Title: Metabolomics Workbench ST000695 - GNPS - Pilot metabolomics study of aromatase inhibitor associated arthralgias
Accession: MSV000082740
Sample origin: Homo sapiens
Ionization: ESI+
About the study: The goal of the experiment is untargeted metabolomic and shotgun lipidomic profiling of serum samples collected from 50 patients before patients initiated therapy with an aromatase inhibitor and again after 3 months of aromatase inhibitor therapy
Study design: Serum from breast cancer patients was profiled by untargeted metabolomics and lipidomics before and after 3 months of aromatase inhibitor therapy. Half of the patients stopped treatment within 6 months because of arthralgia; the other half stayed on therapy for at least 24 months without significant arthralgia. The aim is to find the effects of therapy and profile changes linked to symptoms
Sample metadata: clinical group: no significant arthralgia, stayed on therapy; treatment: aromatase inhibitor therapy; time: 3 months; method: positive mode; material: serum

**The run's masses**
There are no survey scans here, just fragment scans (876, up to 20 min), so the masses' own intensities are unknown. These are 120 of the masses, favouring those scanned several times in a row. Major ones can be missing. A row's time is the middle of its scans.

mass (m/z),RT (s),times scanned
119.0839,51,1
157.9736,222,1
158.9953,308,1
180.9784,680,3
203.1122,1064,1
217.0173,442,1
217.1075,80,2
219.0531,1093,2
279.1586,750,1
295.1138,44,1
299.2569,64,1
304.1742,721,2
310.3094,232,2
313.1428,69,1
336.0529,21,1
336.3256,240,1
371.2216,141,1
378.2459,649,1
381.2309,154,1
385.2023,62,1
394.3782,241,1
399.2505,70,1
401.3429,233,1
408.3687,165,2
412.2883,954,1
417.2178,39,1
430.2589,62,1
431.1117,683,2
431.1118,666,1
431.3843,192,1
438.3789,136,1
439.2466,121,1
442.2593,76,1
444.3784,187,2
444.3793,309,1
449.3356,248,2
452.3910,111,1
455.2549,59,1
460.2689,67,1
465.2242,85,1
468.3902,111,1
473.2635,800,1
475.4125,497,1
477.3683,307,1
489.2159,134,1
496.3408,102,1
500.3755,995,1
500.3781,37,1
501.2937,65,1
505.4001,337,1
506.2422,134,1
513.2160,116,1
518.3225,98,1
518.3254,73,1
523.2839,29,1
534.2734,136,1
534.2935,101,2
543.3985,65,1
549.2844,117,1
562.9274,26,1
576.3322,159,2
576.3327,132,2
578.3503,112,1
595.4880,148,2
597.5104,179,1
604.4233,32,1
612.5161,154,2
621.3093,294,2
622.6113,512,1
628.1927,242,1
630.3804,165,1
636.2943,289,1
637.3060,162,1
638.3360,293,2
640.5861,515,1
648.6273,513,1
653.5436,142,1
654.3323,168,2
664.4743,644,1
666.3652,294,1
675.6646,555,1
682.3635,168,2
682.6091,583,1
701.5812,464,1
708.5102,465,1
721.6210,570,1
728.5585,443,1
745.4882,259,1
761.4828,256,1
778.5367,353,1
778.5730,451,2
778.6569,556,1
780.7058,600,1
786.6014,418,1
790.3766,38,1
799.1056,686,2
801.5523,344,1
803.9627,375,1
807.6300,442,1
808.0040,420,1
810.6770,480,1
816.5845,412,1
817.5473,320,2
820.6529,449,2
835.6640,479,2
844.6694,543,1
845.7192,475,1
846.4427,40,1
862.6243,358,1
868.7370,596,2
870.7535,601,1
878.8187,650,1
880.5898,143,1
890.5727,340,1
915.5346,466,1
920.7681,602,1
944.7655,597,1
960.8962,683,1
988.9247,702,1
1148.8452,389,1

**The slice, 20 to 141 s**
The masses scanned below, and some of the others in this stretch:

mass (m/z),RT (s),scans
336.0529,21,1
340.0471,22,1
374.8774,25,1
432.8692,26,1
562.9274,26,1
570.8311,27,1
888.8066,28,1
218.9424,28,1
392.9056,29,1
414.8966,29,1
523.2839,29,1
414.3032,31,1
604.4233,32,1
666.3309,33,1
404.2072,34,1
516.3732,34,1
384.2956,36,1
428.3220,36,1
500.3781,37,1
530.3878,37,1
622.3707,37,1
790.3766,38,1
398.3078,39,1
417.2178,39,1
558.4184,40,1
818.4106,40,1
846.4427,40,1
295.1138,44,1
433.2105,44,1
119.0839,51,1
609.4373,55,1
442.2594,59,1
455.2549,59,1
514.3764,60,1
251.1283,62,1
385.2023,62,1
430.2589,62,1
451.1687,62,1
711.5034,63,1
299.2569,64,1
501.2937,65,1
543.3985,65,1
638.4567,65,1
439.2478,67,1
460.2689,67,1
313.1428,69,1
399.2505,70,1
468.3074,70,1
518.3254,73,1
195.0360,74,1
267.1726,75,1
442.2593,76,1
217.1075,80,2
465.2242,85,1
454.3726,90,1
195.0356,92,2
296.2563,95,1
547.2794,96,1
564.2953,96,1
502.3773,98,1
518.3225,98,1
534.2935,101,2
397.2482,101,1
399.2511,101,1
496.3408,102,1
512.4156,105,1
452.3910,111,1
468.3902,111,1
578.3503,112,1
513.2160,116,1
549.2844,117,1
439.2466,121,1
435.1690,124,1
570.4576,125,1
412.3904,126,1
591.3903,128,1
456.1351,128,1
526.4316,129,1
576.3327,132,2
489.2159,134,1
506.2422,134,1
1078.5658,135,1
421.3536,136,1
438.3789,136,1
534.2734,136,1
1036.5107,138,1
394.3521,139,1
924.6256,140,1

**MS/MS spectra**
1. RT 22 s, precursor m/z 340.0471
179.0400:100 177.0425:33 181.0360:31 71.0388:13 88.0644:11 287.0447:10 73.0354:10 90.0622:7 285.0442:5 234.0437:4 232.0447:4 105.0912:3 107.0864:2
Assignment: Candidate ion formulas, none certain: C14H14NO7S+, score 0.23. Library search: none.

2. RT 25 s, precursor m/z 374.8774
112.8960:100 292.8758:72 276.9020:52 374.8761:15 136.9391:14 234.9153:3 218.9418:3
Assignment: Reads as inorganic or metal-containing ion. Confidence 0.80.

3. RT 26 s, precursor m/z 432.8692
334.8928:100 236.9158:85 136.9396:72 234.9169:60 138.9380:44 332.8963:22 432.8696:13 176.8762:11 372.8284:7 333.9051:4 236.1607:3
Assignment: Reads as inorganic or metal-containing ion. Confidence 0.80.

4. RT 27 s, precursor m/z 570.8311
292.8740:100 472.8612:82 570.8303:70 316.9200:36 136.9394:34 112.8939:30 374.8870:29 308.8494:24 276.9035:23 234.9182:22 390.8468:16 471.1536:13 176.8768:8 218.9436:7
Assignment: Reads as inorganic or metal-containing ion. Confidence 0.80.

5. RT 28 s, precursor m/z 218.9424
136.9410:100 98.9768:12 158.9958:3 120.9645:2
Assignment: Reads as inorganic or metal-containing ion. Confidence 0.80.

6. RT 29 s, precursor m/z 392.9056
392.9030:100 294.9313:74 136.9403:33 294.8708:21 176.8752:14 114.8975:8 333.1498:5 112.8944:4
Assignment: Reads as inorganic or metal-containing ion. Confidence 0.80.

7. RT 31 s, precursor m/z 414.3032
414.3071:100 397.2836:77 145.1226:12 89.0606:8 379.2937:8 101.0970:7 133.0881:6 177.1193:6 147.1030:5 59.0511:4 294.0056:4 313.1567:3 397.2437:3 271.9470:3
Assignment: By mass alone: 101.0970 C6H13O+, 89.0606 C4H9O2+. Formula: undetermined. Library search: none.

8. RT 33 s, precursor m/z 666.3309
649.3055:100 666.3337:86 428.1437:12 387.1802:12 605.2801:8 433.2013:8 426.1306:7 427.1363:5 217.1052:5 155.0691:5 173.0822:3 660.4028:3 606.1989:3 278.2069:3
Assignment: Ion C30H52NO15+, likely [M+NH4]+ of C30H48O15; structure open. Confidence 0.71. Likely class: Carboxylic acids and derivatives.
Assigned peaks:
- 428.1437 C15H26NO13+
- 605.2801 C28H45O14+ loss of C2H7NO
- 649.3055 C30H49O15+ loss of NH3
- 666.3337 precursor
Chance of each structure for C30H48O15 [M+NH4]+:
- O=C1CCCCC(=O)OCCOCCOC(=O)CCCCC(=O)OCCOCCOC(=O)CCCCC(=O)OCCOCCO1 (in silico), p=0.20
- other, p=0.80

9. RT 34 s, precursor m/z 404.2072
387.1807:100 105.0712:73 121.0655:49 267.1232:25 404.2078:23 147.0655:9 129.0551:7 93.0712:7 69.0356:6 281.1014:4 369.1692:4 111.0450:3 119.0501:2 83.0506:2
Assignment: Ion C22H30NO6+, likely [M+NH4]+ of C22H26O6; structure open. Confidence 0.99.
Assigned peaks:
- 93.0712 C7H9+
- 105.0712 C8H9+
- 121.0655 C8H9O+
- 129.0551 C6H9O3+
- 147.0655 C6H11O4+
- 267.1232 C14H19O5+
- 281.1014 C14H17O6+
- 369.1692 C22H25O5+ loss of H2O + NH3
- 387.1807 C22H27O6+ loss of NH3
- 404.2078 precursor
Chance of each structure for C22H26O6 [M+NH4]+:
- Cc1ccc(C2OC3COC(c4ccc(C)cc4)OC3C(C(O)CO)O2)cc1, p=0.47
- Cc1cccc(C2OC3COC(c4cccc(C)c4)OC3C(C(O)CO)O2)c1, p=0.06
- Cc1ccccc1C1OC2COC(c3ccccc3C)OC2C(C(O)CO)O1, p=0.05
- Cc1ccc(C2OCC(C3OC(c4ccc(C)cc4)OC3C(O)CO)O2)cc1, p=0.04
- other, p=0.38

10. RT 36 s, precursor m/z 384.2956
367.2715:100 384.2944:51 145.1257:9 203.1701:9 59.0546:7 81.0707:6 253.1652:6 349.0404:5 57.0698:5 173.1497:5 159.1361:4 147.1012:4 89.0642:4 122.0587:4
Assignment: Precursor loses NH3 to 367.2715. By mass alone: 81.0707 C6H9+. Formula: undetermined. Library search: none.

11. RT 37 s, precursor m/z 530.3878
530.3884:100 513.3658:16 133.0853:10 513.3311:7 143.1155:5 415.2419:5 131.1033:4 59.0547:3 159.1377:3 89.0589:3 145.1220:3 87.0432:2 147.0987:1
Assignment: Precursor loses NH3 to 513.3658. By mass alone: 89.0589 C4H9O2+, 87.0432 C4H7O2+. Formula: undetermined. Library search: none.

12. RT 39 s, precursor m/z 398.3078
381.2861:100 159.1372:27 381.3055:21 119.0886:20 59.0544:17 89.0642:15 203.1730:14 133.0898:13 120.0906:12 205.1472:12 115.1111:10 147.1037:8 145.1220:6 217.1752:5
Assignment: Ion C19H44NO7+, likely [M+NH4]+ of C19H40O7; structure open. Confidence 0.74.
Assigned peaks:
- 115.1111 C7H15O+
- 145.1220 C8H17O2+
- 159.1372 C9H19O2+
- 205.1472 C13H19NO+•
- 381.2861 C19H41O7+ loss of NH3
Chance of each structure for C19H40O7 [M+NH4]+:
- CCCCOCCOCCOCCOCCOCCOCCOCCC, p=0.11
- CCCCCCOCCOCCOCCOCCOCCOCCOC, p=0.09
- other, p=0.80

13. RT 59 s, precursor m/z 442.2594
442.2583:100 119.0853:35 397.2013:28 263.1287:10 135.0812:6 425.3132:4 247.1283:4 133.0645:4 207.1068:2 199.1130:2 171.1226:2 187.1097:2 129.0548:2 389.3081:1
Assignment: Ion formula probably C26H36NO5+. Confidence 0.56.
Assigned peaks:
- 119.0853 C9H11+
- 129.0548 C6H9O3+
- 133.0645 C9H9O+
- 135.0812 C9H11O+
- 199.1130 C14H15O+
- 263.1287 C15H19O4+
- 397.2013 C24H29O5+ loss of C2H7N
- 442.2583 precursor

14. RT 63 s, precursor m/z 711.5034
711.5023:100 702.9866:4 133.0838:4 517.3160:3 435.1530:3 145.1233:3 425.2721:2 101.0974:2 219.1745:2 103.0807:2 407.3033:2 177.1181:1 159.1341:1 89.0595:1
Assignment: By mass alone: 145.1233 C8H17O2+, 101.0974 C6H13O+, 89.0595 C4H9O2+. Formula: undetermined. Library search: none.

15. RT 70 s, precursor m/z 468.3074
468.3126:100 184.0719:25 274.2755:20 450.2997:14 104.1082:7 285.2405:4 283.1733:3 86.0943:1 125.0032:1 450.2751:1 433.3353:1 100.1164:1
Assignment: [M+H]+ of LPC 14:0, C22H46NO7P (rule-based lipid annotation). The spectrum gives chain length, not branching or attachment site.
Assigned peaks:
- 104.1082 C5H14NO+
- 274.2755 C16H36NO2+
- 450.2997 C22H45NO6P+ loss of H2O
- 468.3126 precursor

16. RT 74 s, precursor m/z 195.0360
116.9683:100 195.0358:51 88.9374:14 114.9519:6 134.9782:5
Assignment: Reads as inorganic or metal-containing ion. Confidence 0.80.

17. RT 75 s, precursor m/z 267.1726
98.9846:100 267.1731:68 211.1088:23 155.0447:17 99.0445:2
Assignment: Best structure, with high confidence: Tributyl phosphate, CCCCOP(=O)(OCCCC)OCCCC (C12H27O4P, [M+H]+). Confidence 0.92. Likely class: Organic phosphoric acids and derivatives.
Assigned peaks:
- 98.9846 H4O4P+
- 211.1088 C8H20O4P+ loss of C4H8
- 267.1731 precursor
Chance of each structure for C12H27O4P [M+H]+:
- Tributyl phosphate, CCCCOP(=O)(OCCCC)OCCCC, p=0.92
- other, p=0.08

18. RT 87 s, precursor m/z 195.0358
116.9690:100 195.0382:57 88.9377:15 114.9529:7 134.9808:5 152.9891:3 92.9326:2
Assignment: Reads as inorganic or metal-containing ion. Confidence 0.80.

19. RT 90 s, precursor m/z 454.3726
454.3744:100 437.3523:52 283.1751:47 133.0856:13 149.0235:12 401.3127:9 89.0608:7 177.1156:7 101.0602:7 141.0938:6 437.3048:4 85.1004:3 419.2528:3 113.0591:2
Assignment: Ion C23H52NO7+, likely [M+NH4]+ of C23H48O7; structure open. Confidence 0.95. Likely class: Organooxygen compounds.
Assigned peaks:
- 85.1004 C6H13+
- 89.0608 C4H9O2+
- 101.0602 C5H9O2+
- 113.0591 C6H9O2+
- 133.0856 C6H13O3+
- 177.1156 C11H15NO+•
- 283.1751 C12H27O7+
- 454.3744 precursor
Chance of each structure for C23H48O7 [M+NH4]+:
- CCCCCCCCCCCOCCOCCOCCOCCOCCOCCO, p=0.39
- CCCCCCCCCC(C)OCCOCCOCCOCCOCCOCCO (in silico), p=0.03
- other, p=0.58

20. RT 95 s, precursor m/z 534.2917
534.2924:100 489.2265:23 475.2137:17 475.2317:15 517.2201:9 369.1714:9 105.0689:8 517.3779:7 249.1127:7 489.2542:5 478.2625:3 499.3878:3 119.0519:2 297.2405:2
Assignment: Ion formula probably C24H50KNO7P+. This scan alone may not settle the call.

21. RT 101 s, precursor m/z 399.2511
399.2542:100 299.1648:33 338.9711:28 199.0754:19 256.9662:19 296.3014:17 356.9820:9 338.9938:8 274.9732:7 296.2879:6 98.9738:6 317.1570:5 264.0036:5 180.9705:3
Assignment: [M+H]+ of C18H39O7P: Tri(butoxyethyl)phosphate, CCCCOCCOP(=O)(OCCOCCCC)OCCOCCCC, or an isomer much like it.

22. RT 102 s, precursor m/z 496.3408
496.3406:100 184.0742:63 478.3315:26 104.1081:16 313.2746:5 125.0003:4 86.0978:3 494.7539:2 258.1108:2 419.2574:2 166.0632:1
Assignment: [M+H]+ of LPC 16:0, C24H50NO7P (rule-based lipid annotation).
Assigned peaks:
- 86.0978 C5H12N+
- 104.1081 C5H14NO+
- 125.0003 C2H6O4P+
- 184.0742 C5H15NO4P+
- 313.2746 C19H37O3+
- 478.3315 C24H49NO6P+ loss of H2O
- 496.3406 precursor

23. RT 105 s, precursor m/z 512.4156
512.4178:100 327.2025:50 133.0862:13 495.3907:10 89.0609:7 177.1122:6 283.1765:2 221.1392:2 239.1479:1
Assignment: Ion C26H58NO8+, likely [M+NH4]+ of C26H54O8; structure open. Confidence 0.97. Likely class: Organooxygen compounds.
Assigned peaks:
- 89.0609 C4H9O2+
- 133.0862 C6H13O3+
- 177.1122 C8H17O4+
- 327.2025 C14H31O8+
- 495.3907 C26H55O8+ loss of NH3
- 512.4178 precursor
Chance of each structure for C26H54O8 [M+NH4]+:
- Dodecylheptaglycol, CCCCCCCCCCCCOCCOCCOCCOCCOCCOCCOCCO, p=0.18
- CCCCCCCCCCC(C)OCCOCCOCCOCCOCCOCCOCCO (in silico), p=0.07
- CCCCCCCC(CCCC)OCCOCCOCCOCCOCCOCCOCCO, p=0.06
- other, p=0.69

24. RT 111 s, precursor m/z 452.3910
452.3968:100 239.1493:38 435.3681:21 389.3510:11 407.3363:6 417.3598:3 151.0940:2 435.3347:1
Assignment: Composition C24H54NO6+; not identified further. Confidence 0.99. Likely class: Organooxygen compounds.
Assigned peaks:
- 239.1493 C10H23O6+
- 407.3363 C22H47O6+ loss of C2H7N
- 417.3598 C24H49O5+ loss of H2O + NH3
- 435.3681 C24H51O6+ loss of NH3
- 452.3968 precursor

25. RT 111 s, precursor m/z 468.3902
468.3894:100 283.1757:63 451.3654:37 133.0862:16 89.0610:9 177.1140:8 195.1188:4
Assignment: Ion C24H54NO7+, likely [M+NH4]+ of C24H50O7; structure open. Confidence 0.98. Likely class: Organooxygen compounds.
Assigned peaks:
- 283.1757 C12H27O7+
- 451.3654 C24H51O7+ loss of NH3
- 468.3894 precursor
Chance of each structure for C24H50O7 [M+NH4]+:
- Hexaethylene glycol monododecyl ether, CCCCCCCCCCCCOCCOCCOCCOCCOCCOCCO, p=0.45
- CCCCCCCCCCC(C)OCCOCCOCCOCCOCCOCCO (in silico), p=0.04
- CCCCCCCC(CCCC)OCCOCCOCCOCCOCCOCCO, p=0.03
- other, p=0.48

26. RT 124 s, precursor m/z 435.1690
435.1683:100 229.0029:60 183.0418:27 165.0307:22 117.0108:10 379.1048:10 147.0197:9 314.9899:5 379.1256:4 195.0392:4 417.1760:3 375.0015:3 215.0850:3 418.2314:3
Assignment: Ion C19H33O7P2+, likely [M+H]+ of C19H32O7P2; structure open. Confidence 0.92. Likely class: Benzene and substituted derivatives.
Assigned peaks:
- 147.0197 C5H8O3P+
- 165.0307 C5H10O4P+
- 229.0029 C5H11O6P2+
- 379.1048 C15H25O7P2+ loss of C4H8
- 435.1683 precursor
Chance of each structure for C19H32O7P2 [M+H]+:
- CC(C)(C)c1ccc(OP2OCC(CO)(COP(O)O)CO2)c(C(C)(C)C)c1 (in silico), p=0.20
- other, p=0.80

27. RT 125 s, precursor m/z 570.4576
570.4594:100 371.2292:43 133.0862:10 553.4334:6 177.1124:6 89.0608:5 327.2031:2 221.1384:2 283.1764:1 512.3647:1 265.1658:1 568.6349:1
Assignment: Ion C29H64NO9+, likely [M+NH4]+ of C29H60O9; structure open. Confidence 0.96. Likely class: Organooxygen compounds.
Assigned peaks:
- 89.0608 C4H9O2+
- 133.0862 C6H13O3+
- 177.1124 C8H17O4+
- 327.2031 C14H31O8+
- 371.2292 C16H35O9+
- 553.4334 C29H61O9+ loss of NH3
- 570.4594 precursor
Chance of each structure for C29H60O9 [M+NH4]+:
- CCCCCCCCCCCC(C)OCCOCCOCCOCCOCCOCCOCCOCCO, p=0.23
- CCCCCCCCCCCCCOCCOCCOCCOCCOCCOCCOCCOCCO, p=0.06
- CCCCCCC(CCCCCC)OCCOCCOCCOCCOCCOCCOCCOCCO (in silico), p=0.03
- other, p=0.68

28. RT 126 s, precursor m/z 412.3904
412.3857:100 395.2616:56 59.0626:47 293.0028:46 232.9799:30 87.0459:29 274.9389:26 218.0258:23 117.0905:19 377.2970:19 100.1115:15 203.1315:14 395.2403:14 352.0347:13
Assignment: By mass alone: 100.1115 C6H14N+. Formula: undetermined. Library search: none.

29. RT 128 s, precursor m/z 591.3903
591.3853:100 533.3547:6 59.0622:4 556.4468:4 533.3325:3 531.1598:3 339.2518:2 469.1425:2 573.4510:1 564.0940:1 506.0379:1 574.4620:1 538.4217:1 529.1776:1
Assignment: Appears at about the same time as scan 27, and the two masses fit one molecule, C29H60O9, as [M+NH4]+ there and [M+K]+ here. The ion is then C29H60KO9+.

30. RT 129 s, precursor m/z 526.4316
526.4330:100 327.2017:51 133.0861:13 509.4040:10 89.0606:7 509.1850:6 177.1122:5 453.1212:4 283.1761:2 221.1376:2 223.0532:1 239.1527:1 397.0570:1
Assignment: Ion C27H60NO8+, likely [M+NH4]+ of C27H56O8; structure open. Confidence 0.92. Likely class: Organooxygen compounds.
Assigned peaks:
- 283.1761 C12H27O7+
- 327.2017 C14H31O8+
- 509.4040 C27H57O8+ loss of NH3
- 526.4330 precursor

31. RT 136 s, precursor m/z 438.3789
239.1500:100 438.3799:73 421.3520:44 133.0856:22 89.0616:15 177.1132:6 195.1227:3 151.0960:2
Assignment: Ion C23H52NO6+, likely [M+NH4]+ of C23H48O6; structure open. Confidence 0.98. Likely class: Organooxygen compounds.
Assigned peaks:
- 239.1500 C10H23O6+
- 421.3520 C23H49O6+ loss of NH3
- 438.3799 precursor
Chance of each structure for C23H48O6 [M+NH4]+:
- 2-[2-[2-[2-(2-tridecoxyethoxy)ethoxy]ethoxy]ethoxy]ethanol, CCCCCCCCCCCCCOCCOCCOCCOCCOCCO, p=0.20
- CCCCCCCCCCCC(C)OCCOCCOCCOCCOCCO (in silico), p=0.08
- CC(C)CC(C)CCCC(C)CCOCCOCCOCCOCCOCCO, p=0.03
- other, p=0.69

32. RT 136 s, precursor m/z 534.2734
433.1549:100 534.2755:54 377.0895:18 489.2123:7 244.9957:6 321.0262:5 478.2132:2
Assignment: Candidate ion formulas, none certain: C29H41KN3O4+, score 0.54. Top candidate: [M+K]+ of C29H41N3O4. If C29H41KN3O4+: peaks explained: 489.2123 C27H34KN2O4+, 433.1549 C23H26KN2O4+, 377.0895 C19H18KN2O4+, 321.0262 C15H10KN2O4+, 244.9957 C9H6KN2O4+. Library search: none.

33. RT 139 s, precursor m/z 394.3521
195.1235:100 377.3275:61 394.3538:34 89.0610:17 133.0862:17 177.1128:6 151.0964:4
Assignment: Ion C21H48NO5+, likely [M+NH4]+ of C21H44O5; structure open. Confidence 0.95. Likely class: Organooxygen compounds.
Assigned peaks:
- 195.1235 C8H19O5+
- 377.3275 C21H45O5+ loss of NH3
- 394.3538 precursor
Chance of each structure for C21H44O5 [M+NH4]+:
- 2-[2-[2-(2-tridecoxyethoxy)ethoxy]ethoxy]ethanol, CCCCCCCCCCCCCOCCOCCOCCOCCO, p=0.26
- 2-[2-[2-[2-(11-methyldodecoxy)ethoxy]ethoxy]ethoxy]ethanol, CC(C)CCCCCCCCCCOCCOCCOCCOCCO, p=0.03
- other, p=0.71

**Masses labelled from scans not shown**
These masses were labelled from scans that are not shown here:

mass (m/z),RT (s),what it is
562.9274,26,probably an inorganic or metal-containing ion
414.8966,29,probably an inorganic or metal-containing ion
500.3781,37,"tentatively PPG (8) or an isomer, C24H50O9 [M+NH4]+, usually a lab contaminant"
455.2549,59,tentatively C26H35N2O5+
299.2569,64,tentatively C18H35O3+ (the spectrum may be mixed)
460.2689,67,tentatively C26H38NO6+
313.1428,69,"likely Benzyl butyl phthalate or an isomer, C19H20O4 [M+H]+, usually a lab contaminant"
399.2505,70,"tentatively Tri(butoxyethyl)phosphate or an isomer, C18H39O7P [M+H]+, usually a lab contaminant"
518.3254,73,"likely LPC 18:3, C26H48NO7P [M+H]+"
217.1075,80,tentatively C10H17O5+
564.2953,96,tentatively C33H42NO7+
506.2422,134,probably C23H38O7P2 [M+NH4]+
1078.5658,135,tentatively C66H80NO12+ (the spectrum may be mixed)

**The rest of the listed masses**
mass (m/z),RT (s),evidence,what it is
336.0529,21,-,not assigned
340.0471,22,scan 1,not assigned
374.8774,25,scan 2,probably an inorganic or metal-containing ion
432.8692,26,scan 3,probably an inorganic or metal-containing ion
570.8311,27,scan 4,probably an inorganic or metal-containing ion
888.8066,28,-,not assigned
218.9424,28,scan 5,probably an inorganic or metal-containing ion
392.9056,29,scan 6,probably an inorganic or metal-containing ion
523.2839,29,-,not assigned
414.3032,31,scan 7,not assigned
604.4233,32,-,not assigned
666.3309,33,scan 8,probably C30H48O15 [M+NH4]+
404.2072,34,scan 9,probably C22H26O6 [M+NH4]+
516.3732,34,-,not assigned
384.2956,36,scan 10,not assigned
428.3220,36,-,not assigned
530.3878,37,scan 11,not assigned
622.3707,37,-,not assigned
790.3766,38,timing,probably [2M+NH4]+ of the molecule that gives 404.2072 (C22H26O6)
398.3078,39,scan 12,probably C19H40O7 [M+NH4]+
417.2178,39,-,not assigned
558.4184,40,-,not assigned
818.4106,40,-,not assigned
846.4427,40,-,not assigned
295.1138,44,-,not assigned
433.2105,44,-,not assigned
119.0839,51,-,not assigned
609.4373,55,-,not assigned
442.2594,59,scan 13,tentatively C26H36NO5+
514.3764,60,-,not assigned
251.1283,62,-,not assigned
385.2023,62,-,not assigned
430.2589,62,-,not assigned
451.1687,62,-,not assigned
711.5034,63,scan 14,not assigned
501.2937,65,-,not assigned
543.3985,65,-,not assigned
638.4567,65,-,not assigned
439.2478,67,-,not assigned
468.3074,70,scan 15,"LPC 14:0, C22H46NO7P [M+H]+"
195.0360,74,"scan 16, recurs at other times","probably an inorganic or metal-containing ion (perhaps background, or a peak's tail)"
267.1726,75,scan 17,"Tributyl phosphate, C12H27O4P [M+H]+, usually a lab contaminant"
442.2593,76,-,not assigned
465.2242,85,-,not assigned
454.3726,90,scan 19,probably C23H48O7 [M+NH4]+
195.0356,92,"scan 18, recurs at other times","probably an inorganic or metal-containing ion (perhaps background, or a peak's tail)"
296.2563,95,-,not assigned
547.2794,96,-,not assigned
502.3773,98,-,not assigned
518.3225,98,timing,probably [M+Na]+ of the molecule that gives 496.3408 (LPC 16:0)
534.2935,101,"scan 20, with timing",probably [M+K]+ of the molecule that gives 496.3408 (LPC 16:0)
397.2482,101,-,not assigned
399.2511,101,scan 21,"likely Tri(butoxyethyl)phosphate or an isomer, C18H39O7P [M+H]+, usually a lab contaminant"
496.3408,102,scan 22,"LPC 16:0, C24H50NO7P [M+H]+"
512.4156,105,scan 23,"probably C26H54O8 [M+NH4]+, in a PEG-type series, so probably a contaminant"
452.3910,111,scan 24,C24H54NO6+
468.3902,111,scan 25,"probably C24H50O7 [M+NH4]+, in a PEG-type series, so probably a contaminant"
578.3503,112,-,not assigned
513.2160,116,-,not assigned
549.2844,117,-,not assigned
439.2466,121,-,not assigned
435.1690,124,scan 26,probably C19H32O7P2 [M+H]+
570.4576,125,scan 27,probably C29H60O9 [M+NH4]+
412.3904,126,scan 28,not assigned
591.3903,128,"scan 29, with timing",probably [M+K]+ of the molecule that gives 570.4576 (C29H60O9)
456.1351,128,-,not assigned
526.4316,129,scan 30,probably C27H56O8 [M+NH4]+
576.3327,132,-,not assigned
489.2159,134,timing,probably [M+H]+ of the molecule that gives 506.2422 (C23H38O7P2)
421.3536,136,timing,probably [M+H]+ of the molecule that gives 438.3789 (C23H48O6)
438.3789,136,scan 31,probably C23H48O6 [M+NH4]+
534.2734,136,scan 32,not assigned
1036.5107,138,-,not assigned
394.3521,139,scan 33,probably C21H44O5 [M+NH4]+
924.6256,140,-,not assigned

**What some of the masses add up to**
- At 34 s, 2 masses probably come from one molecule, C22H26O6: 404.2072 [M+NH4]+ and 790.3766 [2M+NH4]+.
- At 102 s, 3 masses probably come from one molecule, LPC 16:0 (C24H50NO7P): 496.3408 [M+H]+, 518.3225 [M+Na]+ and 534.2935 [M+K]+.
- At 125 s, 2 masses probably come from one molecule, C29H60O9: 570.4576 [M+NH4]+ and 591.3903 [M+K]+.
- At 134 s, 2 masses probably come from one molecule, C23H38O7P2: 506.2422 [M+NH4]+ and 489.2159 [M+H]+.
- At 136 s, 2 masses probably come from one molecule, C23H48O6: 438.3789 [M+NH4]+ and 421.3536 [M+H]+.